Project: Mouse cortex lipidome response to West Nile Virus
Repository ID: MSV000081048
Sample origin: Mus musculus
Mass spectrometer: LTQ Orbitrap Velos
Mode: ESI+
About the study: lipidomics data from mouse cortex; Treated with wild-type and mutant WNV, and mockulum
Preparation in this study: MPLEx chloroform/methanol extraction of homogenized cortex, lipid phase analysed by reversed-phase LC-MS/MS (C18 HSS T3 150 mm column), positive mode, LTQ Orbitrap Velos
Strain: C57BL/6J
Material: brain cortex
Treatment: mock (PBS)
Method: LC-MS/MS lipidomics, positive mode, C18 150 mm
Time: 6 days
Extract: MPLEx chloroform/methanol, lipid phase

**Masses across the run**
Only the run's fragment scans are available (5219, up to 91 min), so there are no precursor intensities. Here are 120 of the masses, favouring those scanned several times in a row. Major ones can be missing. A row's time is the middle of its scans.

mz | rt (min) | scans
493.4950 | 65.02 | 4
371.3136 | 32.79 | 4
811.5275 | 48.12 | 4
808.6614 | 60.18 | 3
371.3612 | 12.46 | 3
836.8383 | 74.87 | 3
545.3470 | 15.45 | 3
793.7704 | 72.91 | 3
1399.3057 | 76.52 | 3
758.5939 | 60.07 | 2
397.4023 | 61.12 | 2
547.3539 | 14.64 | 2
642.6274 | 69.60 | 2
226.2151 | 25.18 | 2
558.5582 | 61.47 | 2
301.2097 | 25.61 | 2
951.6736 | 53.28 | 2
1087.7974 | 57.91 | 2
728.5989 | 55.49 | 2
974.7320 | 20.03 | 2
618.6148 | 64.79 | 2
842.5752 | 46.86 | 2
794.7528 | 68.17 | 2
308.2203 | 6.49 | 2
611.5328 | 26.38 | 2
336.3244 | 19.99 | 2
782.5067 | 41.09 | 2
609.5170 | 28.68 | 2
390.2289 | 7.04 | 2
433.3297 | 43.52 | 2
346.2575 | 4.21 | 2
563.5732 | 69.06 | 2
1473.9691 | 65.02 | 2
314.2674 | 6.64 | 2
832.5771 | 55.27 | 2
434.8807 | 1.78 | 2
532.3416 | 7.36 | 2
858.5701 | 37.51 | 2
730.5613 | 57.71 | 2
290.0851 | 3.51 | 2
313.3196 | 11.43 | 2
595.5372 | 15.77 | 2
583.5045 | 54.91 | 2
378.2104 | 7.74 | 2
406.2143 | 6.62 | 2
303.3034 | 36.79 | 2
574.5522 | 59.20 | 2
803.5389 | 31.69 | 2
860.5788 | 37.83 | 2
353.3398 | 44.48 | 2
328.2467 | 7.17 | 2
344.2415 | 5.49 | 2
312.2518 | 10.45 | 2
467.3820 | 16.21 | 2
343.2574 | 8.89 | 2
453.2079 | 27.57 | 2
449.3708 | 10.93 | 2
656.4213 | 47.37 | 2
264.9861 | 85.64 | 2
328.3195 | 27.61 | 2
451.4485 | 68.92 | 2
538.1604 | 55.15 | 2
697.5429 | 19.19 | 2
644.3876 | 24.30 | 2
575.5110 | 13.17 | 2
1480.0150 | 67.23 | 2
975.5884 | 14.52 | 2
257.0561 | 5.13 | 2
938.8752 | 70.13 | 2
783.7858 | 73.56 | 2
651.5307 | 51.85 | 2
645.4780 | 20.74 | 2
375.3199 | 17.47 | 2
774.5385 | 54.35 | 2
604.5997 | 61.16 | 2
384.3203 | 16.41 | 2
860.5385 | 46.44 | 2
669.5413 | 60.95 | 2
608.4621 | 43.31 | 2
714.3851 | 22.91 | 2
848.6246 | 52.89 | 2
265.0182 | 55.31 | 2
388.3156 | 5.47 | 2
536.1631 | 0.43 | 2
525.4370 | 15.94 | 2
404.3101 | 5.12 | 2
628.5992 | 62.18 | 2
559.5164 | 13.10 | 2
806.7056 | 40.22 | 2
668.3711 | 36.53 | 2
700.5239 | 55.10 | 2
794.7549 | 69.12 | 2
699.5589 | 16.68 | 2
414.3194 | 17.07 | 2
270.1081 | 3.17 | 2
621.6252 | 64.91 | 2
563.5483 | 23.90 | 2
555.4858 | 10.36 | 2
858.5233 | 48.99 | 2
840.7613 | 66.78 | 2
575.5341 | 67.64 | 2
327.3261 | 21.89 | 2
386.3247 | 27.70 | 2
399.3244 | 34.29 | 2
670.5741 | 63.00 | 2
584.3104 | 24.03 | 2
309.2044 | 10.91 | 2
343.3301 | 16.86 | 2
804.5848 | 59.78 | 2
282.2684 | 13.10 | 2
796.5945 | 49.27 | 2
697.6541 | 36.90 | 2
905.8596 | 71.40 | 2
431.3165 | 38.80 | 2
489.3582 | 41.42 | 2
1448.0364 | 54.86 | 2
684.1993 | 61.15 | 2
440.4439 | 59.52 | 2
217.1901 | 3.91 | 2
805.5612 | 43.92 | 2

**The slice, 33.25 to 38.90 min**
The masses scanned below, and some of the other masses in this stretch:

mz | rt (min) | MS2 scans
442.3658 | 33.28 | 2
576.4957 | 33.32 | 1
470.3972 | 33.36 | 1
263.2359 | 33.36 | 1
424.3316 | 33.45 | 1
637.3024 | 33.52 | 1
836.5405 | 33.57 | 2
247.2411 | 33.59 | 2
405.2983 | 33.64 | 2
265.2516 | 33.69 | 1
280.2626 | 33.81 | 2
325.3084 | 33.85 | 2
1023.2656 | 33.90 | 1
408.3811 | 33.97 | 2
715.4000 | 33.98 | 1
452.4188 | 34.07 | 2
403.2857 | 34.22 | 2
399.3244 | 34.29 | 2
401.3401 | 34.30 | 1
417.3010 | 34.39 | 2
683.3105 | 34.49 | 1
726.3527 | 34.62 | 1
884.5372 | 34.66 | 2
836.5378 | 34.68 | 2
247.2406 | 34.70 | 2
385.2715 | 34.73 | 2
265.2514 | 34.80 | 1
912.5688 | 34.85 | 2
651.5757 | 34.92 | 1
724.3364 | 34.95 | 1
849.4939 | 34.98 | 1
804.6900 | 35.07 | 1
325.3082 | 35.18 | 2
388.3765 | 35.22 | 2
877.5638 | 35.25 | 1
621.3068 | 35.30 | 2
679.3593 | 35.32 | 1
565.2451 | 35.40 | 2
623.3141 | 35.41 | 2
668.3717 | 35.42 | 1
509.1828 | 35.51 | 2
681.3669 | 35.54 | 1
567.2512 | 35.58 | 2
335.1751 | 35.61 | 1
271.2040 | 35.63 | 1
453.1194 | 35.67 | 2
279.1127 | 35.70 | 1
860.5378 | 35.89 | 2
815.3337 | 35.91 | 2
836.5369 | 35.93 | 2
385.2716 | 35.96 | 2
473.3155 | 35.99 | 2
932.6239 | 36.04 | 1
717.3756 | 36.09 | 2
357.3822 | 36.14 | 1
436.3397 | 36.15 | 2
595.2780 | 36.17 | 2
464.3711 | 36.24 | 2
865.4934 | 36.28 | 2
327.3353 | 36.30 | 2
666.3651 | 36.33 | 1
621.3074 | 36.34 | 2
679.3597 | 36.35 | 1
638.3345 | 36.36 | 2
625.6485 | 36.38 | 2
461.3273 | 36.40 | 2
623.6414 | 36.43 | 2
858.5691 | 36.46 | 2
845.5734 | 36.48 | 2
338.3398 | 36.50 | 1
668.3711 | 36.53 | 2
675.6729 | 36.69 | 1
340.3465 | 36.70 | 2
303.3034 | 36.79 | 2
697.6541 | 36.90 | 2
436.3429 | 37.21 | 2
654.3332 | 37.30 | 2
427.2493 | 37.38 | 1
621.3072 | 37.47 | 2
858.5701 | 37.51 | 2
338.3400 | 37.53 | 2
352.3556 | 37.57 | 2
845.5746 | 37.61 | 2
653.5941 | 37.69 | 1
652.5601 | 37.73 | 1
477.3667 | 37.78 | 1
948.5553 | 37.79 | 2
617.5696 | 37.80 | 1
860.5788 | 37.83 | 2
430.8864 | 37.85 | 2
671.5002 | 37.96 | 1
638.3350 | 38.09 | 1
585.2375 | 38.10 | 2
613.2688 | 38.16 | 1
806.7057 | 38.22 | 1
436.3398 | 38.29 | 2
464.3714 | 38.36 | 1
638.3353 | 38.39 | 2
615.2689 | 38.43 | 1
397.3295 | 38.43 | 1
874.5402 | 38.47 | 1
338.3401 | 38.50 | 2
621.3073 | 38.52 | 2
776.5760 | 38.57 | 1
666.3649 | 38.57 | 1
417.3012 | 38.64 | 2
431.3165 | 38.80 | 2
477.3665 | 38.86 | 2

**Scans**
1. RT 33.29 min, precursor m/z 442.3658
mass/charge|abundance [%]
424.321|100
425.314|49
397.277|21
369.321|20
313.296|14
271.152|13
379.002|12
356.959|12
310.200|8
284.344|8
Ion formula probably C29H48NO2+. A better scan would help confirm this. Much of the strong signal is not assigned to this ion.

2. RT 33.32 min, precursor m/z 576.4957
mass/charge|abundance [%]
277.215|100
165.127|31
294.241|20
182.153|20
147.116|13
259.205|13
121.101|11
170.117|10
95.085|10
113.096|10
Ion formula C36H66NO4+; adduct and structure open.
Assigned peaks: 294.241 C18H32NO2+; 277.215 C18H29O2+; 259.205 C18H27O+; 182.153 C11H20NO+; 170.117 C9H16NO2+; 165.127 C11H17O+; 147.116 C11H15+; 121.101 C9H13+; 113.096 C7H13O+; 95.085 C7H11+

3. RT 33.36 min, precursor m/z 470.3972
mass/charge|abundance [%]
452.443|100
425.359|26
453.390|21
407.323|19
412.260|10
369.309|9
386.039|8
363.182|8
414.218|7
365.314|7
Ion formula probably C31H52NO2+. A better scan would help confirm this. Much of the strong signal is not assigned to this ion.

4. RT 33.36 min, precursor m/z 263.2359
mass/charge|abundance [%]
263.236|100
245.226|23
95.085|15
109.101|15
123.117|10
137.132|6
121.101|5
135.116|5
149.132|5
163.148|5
Ion formula C18H31O+; adduct and structure open. Likely class: Fatty Acyls.
Assigned peaks: 263.236 precursor; 245.226 C18H29+ (loss of H2O); 163.148 C12H19+; 149.132 C11H17+; 137.132 C10H17+; 135.116 C10H15+; 123.117 C9H15+; 121.101 C9H13+; 109.101 C8H13+; 95.085 C7H11+

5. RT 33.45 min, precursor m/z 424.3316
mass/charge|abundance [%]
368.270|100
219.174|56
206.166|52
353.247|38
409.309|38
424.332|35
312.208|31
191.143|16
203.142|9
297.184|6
Precursor loses C4H8 to 368.270. Tentative formulas, best first: C25H47NO2P+, score 0.18.

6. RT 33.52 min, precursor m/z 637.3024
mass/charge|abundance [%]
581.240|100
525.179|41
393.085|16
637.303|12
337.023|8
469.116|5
Precursor loses C4H8 to 581.240. Tentative formulas, best first: C29H49O15+, score 0.71. The first would be C29H48O15 as [M+H]+. Under C29H49O15+: fragments: 581.240 C25H41O15+, 525.179 C21H33O15+, 469.116 C17H25O15+, 393.085 C11H21O15+.

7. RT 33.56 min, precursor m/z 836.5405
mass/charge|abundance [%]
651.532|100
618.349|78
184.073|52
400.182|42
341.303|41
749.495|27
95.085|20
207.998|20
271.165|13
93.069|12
[M+H]+ of PS 40:6, C46H78NO10P (rule-based lipid annotation).
Assigned peaks: 618.349 C31H55O10P+•; 341.303 C21H41O3+; 271.165 C11H28O5P+; 95.085 C7H11+; 93.069 C7H9+

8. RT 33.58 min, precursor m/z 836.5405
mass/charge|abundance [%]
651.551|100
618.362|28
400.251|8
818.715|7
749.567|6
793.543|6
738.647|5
Ion formula C46H79NO10P+; adduct and structure open. Likely class: Glycerophospholipids. A better scan would help confirm this.
Assigned peaks: 651.551 C40H75O6+

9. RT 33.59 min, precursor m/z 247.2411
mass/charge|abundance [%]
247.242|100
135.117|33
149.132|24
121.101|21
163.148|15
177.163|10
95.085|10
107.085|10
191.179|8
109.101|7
Ion formula C18H31+; adduct and structure open.
Assigned peaks: 247.242 precursor; 191.179 C14H23+ (loss of C4H8); 177.163 C13H21+ (loss of C5H10); 163.148 C12H19+ (loss of C6H12); 149.132 C11H17+ (loss of C7H14); 135.117 C10H15+; 121.101 C9H13+; 109.101 C8H13+; 107.085 C8H11+; 95.085 C7H11+

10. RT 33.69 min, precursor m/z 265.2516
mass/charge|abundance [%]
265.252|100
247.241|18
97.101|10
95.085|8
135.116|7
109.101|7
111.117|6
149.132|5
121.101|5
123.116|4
Ion formula C18H33O+; adduct and structure open. Likely class: Fatty Acyls.
Assigned peaks: 265.252 precursor; 247.241 C18H31+ (loss of H2O); 149.132 C11H17+; 135.116 C10H15+; 123.116 C9H15+; 121.101 C9H13+; 111.117 C8H15+; 109.101 C8H13+; 97.101 C7H13+; 95.085 C7H11+

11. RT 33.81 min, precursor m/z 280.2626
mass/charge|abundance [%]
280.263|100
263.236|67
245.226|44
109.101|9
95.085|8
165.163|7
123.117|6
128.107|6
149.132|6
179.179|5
Ion formula C18H34NO+; adduct and structure open. Likely class: Fatty Acyls.
Assigned peaks: 280.263 precursor; 263.236 C18H31O+ (loss of NH3); 245.226 C18H29+ (loss of H2O + NH3); 179.179 C13H23+; 165.163 C12H21+; 149.132 C11H17+; 128.107 C7H14NO+; 123.117 C9H15+; 109.101 C8H13+; 95.085 C7H11+

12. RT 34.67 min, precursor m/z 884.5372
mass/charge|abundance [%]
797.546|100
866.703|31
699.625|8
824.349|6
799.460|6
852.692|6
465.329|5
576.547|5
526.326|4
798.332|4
Ion formula probably C50H79NO10P+. A better scan would help confirm this.
Assigned peaks: 797.546 C48H78O7P+ (loss of C2HNO3); 526.326 C28H49NO6P+

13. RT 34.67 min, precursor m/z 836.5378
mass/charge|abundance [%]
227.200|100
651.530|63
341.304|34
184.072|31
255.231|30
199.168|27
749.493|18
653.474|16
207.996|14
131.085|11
[M+H]+ of PS 40:6, C46H78NO10P (rule-based lipid annotation).
Assigned peaks: 341.304 C21H41O3+; 255.231 C16H31O2+; 227.200 C14H27O2+; 199.168 C12H23O2+; 131.085 C10H11+

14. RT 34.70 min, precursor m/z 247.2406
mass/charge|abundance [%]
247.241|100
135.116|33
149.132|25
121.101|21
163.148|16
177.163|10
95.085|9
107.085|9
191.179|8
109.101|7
Ion formula C18H31+; adduct and structure open.
Assigned peaks: 247.241 precursor; 191.179 C14H23+ (loss of C4H8); 177.163 C13H21+ (loss of C5H10); 163.148 C12H19+ (loss of C6H12); 149.132 C11H17+ (loss of C7H14); 135.116 C10H15+; 121.101 C9H13+; 109.101 C8H13+; 107.085 C8H11+; 95.085 C7H11+

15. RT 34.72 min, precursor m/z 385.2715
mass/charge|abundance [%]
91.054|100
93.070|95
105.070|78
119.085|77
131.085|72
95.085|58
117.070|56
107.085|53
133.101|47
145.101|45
Ion formula C25H37O3+; adduct and structure open.
Assigned peaks: 145.101 C11H13+; 133.101 C10H13+; 131.085 C10H11+; 119.085 C9H11+; 117.070 C9H9+; 107.085 C8H11+; 105.070 C8H9+; 95.085 C7H11+; 93.070 C7H9+; 91.054 C7H7+

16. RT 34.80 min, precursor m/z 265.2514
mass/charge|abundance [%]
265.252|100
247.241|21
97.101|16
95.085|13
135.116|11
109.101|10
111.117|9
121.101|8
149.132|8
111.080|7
Ion formula C18H33O+; adduct and structure open. Likely class: Fatty Acyls.
Assigned peaks: 265.252 precursor; 247.241 C18H31+ (loss of H2O); 149.132 C11H17+; 135.116 C10H15+; 121.101 C9H13+; 111.117 C8H15+; 111.080 C7H11O+; 109.101 C8H13+; 97.101 C7H13+; 95.085 C7H11+

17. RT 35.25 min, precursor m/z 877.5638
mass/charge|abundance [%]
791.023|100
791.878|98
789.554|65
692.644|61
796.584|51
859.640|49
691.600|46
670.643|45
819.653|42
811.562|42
Ion formula probably C48H82N2O10P+. Another ion of the same compound would help confirm this.

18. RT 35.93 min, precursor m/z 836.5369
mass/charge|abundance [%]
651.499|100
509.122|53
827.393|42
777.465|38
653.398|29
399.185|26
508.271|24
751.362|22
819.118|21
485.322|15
Ion formula C46H79NO10P+; adduct and structure open. A better scan would help confirm this.

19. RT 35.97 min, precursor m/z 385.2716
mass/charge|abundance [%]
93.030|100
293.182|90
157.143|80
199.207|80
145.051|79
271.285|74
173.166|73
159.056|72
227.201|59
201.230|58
Ion formula C25H37O3+; adduct and structure open. A better scan would help confirm this. Much of the strong signal is not assigned to this ion.

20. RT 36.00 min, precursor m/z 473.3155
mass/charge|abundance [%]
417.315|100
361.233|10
Ion formula probably C29H46O3P+. A better scan would help confirm this. Much of the strong signal is not assigned to this ion.

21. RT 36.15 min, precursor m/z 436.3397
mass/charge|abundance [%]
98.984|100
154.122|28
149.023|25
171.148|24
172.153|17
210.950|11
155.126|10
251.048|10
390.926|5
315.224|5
Ion formula probably C26H46NO4+. A better scan would help confirm this. Much of the strong signal is not assigned to this ion.

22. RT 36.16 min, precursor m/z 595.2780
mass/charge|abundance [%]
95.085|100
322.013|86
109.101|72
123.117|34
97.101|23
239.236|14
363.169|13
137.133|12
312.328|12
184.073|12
Low-mass fragments fit 123.117 C9H15+, 109.101 C8H13+, 97.101 C7H13+, 95.085 C7H11+. Tentative formulas, best first: C36H39N2O6+, score 0.19.

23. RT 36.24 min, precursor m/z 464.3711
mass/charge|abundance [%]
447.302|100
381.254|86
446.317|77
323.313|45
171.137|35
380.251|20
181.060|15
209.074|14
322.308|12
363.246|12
Ion formula probably C28H50NO4+. A better scan would help confirm this. Much of the strong signal is not assigned to this ion.

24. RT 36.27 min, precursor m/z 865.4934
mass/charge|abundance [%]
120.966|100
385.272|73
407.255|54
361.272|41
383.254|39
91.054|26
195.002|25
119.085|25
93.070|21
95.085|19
Low-mass fragments fit 119.085 C9H11+, 95.085 C7H11+, 93.070 C7H9+, 91.054 C7H7+. Often a marker: 91.054 (benzyl or tropylium); isomers are possible.

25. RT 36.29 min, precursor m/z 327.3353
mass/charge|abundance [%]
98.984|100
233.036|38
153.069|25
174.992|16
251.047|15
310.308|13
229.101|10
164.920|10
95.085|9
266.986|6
Low-mass fragments fit 95.085 C7H11+.

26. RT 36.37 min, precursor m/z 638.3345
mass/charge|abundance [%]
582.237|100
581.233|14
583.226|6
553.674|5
Ion formula probably C33H54NO7P2+. Another ion of the same compound would help confirm this. Much of the strong signal is not assigned to this ion.

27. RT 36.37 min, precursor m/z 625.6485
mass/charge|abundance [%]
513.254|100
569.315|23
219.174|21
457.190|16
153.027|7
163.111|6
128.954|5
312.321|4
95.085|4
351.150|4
Ion formula probably C40H83N2O2+. The selected precursor is its M+2 isotope peak.

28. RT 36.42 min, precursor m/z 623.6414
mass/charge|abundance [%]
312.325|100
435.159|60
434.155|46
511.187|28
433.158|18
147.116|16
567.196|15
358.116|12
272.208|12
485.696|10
Ion formula probably C40H83N2O2+.

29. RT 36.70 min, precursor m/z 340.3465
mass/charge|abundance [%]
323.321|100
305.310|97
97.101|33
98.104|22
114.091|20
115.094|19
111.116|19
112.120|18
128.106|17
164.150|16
Precursor loses NH3 to 323.321, H2O + NH3 to 305.310. Low-mass fragments fit 114.091 C6H12NO+, 111.116 C8H15+, 97.101 C7H13+.

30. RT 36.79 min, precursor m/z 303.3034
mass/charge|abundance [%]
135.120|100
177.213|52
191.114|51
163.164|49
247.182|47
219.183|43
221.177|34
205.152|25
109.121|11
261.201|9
Ion formula C22H39+; adduct and structure open. A better scan would help confirm this. Much of the strong signal is not assigned to this ion.

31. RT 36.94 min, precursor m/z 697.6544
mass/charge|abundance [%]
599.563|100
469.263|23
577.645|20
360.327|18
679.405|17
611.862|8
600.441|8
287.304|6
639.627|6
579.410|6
Tentative formulas, best first: C46H85N2O2+, score 0.10.

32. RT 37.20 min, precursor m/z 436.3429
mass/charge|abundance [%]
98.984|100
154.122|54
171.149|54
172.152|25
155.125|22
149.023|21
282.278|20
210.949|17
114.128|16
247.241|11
Low-mass fragments fit 154.122 C9H16NO+, 114.128 C7H16N+.

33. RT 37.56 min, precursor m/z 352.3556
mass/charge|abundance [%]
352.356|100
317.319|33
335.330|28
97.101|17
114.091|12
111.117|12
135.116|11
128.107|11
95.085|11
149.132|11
Tentatively the lipid FA 23:1 amide (C23H45NO, [M+H]+).
Assigned peaks: 352.356 precursor; 335.330 C23H43O+ (loss of NH3); 317.319 C23H41+ (loss of H2O + NH3); 149.132 C11H17+; 135.116 C10H15+; 128.107 C7H14NO+; 114.091 C6H12NO+; 111.117 C8H15+; 97.101 C7H13+; 95.085 C7H11+

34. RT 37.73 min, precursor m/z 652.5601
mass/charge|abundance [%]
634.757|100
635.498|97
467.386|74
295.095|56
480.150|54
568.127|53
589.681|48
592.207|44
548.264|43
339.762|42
No confident match or formula.

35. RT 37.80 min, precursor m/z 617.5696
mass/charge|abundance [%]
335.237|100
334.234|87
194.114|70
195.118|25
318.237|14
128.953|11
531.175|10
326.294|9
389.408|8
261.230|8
Tentative formulas, best first: C37H77O6+, score 0.31.

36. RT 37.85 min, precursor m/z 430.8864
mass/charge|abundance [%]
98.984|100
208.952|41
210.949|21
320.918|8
Likely inorganic or metal-containing ion.

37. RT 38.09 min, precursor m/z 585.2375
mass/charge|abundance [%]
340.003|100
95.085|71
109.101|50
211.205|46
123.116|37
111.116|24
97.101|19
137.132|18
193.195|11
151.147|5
Low-mass fragments fit 151.147 C11H19+, 137.132 C10H17+, 123.116 C9H15+, 111.116 C8H15+, 109.101 C8H13+, 97.101 C7H13+, 95.085 C7H11+.

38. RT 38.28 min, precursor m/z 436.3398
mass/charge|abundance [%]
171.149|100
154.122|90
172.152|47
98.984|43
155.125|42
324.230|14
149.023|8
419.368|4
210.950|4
Ion formula probably C26H46NO4+. A better scan would help confirm this. Much of the strong signal is not assigned to this ion.

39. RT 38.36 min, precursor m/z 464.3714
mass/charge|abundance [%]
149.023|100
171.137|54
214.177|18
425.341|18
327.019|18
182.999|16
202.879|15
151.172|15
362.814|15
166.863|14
Ion formula C28H50NO4+; adduct and structure open. Likely class: Benzene and substituted derivatives.
Assigned peaks: 171.137 C10H19O2+; 149.023 C8H5O3+
Chance of each structure for C28H46O4 [M+NH4]+: Didecyl phthalate, CCCCCCCCCCOC(=O)c1ccccc1C(=O)OCCCCCCCCCC (18%); not listed (82%)

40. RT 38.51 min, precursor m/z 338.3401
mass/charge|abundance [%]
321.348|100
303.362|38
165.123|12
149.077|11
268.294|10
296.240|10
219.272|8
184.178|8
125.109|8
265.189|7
Ion formula C22H44NO+; adduct and structure open. A better scan would help confirm this. Much of the strong signal is not assigned to this ion.

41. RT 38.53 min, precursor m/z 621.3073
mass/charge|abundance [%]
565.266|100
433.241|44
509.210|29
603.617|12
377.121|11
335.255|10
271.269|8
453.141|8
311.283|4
Ion formula C33H51O7P2+; adduct and structure open. A better scan would help confirm this.

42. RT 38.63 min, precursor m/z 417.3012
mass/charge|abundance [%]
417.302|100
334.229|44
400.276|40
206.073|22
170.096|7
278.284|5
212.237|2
Precursor loses NH3 to 400.276. Low-mass fragments fit 170.096 C12H12N+. Tentative formulas, best first: C26H42ClN2+, score 0.48.

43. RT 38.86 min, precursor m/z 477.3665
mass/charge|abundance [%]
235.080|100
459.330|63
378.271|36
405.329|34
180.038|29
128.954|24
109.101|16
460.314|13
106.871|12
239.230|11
Ion formula probably C28H49N2O4+. A better scan would help confirm this.

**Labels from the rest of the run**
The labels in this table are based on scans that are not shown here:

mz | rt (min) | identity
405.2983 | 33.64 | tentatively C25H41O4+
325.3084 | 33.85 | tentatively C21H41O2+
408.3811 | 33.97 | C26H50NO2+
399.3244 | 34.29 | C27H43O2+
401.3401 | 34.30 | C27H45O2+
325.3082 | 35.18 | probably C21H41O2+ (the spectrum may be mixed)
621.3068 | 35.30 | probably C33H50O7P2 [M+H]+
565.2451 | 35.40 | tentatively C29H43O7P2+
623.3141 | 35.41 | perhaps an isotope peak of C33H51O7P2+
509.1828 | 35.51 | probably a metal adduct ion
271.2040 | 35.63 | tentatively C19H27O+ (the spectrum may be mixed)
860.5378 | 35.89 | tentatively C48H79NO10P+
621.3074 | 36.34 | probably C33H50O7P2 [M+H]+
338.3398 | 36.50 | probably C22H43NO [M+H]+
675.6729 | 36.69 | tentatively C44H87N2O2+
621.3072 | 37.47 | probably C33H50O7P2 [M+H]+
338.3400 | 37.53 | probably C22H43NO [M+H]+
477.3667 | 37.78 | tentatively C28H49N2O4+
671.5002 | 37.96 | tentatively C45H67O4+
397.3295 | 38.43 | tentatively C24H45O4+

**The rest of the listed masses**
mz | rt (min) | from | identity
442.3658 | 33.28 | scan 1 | tentatively C29H48NO2+ (the spectrum may be mixed)
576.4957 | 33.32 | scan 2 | C36H66NO4+
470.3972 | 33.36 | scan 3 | tentatively C31H52NO2+ (the spectrum may be mixed)
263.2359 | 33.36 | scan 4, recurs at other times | C18H31O+ (perhaps background, or a peak's tail)
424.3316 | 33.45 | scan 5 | no label
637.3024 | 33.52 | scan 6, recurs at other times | no label (perhaps background, or a peak's tail)
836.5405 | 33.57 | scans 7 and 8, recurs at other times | PS 40:6, C46H78NO10P [M+H]+ (perhaps background, or a peak's tail)
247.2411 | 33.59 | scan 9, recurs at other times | C18H31+ (perhaps background, or a peak's tail)
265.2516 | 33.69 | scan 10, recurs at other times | C18H33O+ (perhaps background, or a peak's tail)
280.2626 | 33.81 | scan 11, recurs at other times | C18H34NO+ (perhaps background, or a peak's tail)
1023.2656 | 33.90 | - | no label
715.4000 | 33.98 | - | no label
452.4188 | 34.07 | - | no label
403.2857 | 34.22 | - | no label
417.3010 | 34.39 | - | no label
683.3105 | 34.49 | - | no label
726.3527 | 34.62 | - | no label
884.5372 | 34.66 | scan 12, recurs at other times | tentatively C50H79NO10P+ (perhaps background, or a peak's tail)
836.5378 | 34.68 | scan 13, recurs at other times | PS 40:6, C46H78NO10P [M+H]+ (perhaps background, or a peak's tail)
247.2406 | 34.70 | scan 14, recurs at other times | C18H31+ (perhaps background, or a peak's tail)
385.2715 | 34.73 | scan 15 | C25H37O3+
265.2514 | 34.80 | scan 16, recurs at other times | C18H33O+ (perhaps background, or a peak's tail)
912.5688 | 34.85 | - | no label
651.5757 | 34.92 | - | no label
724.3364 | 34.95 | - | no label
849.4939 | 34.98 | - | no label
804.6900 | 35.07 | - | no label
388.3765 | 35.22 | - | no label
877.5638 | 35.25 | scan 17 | tentatively C48H82N2O10P+
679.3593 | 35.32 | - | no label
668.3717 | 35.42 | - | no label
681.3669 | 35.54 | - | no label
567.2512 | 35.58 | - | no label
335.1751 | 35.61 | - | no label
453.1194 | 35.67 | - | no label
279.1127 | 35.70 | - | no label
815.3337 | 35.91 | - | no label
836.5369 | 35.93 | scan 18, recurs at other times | probably C46H79NO10P+ (perhaps background, or a peak's tail)
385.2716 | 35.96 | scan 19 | probably C25H37O3+ (the spectrum may be mixed)
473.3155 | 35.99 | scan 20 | tentatively C29H46O3P+ (the spectrum may be mixed)
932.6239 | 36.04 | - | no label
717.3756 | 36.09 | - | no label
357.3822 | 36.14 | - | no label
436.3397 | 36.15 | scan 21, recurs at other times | tentatively C26H46NO4+ (the spectrum may be mixed) (perhaps background, or a peak's tail)
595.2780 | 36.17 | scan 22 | no label
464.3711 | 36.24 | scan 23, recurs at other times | tentatively C28H50NO4+ (the spectrum may be mixed) (perhaps background, or a peak's tail)
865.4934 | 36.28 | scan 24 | no label
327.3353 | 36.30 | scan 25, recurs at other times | no label (perhaps background, or a peak's tail)
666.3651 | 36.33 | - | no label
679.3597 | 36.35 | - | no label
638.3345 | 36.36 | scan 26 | tentatively C33H54NO7P2+ (the spectrum may be mixed)
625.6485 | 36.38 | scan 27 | perhaps an isotope peak of C40H83N2O2+
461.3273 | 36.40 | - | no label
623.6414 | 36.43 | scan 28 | tentatively C40H83N2O2+
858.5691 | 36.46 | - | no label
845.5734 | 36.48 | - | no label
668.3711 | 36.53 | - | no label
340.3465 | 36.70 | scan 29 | no label
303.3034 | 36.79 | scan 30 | probably C22H39+ (the spectrum may be mixed)
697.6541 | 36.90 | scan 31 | no label
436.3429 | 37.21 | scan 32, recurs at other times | no label (perhaps background, or a peak's tail)
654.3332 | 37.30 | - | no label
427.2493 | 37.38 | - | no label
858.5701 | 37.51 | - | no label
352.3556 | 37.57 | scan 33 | tentatively FA 23:1 amide, C23H45NO [M+H]+, usually a lab contaminant
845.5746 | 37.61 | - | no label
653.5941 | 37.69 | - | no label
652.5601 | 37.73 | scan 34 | no label
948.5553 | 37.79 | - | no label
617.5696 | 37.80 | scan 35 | no label
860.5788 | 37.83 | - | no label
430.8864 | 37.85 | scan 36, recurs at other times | probably an inorganic or metal-containing ion (perhaps background, or a peak's tail)
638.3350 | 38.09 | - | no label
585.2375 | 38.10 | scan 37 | no label
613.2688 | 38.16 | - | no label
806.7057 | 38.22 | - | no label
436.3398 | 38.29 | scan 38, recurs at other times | tentatively C26H46NO4+ (the spectrum may be mixed) (perhaps background, or a peak's tail)
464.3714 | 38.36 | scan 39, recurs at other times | C28H50NO4+ (perhaps background, or a peak's tail)
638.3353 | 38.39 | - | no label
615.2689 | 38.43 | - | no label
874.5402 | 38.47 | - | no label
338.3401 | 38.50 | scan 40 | probably C22H44NO+ (the spectrum may be mixed)
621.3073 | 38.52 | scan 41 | probably C33H51O7P2+
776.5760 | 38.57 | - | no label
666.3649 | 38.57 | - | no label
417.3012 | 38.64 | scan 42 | no label
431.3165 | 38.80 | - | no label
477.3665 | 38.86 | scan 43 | tentatively C28H49N2O4+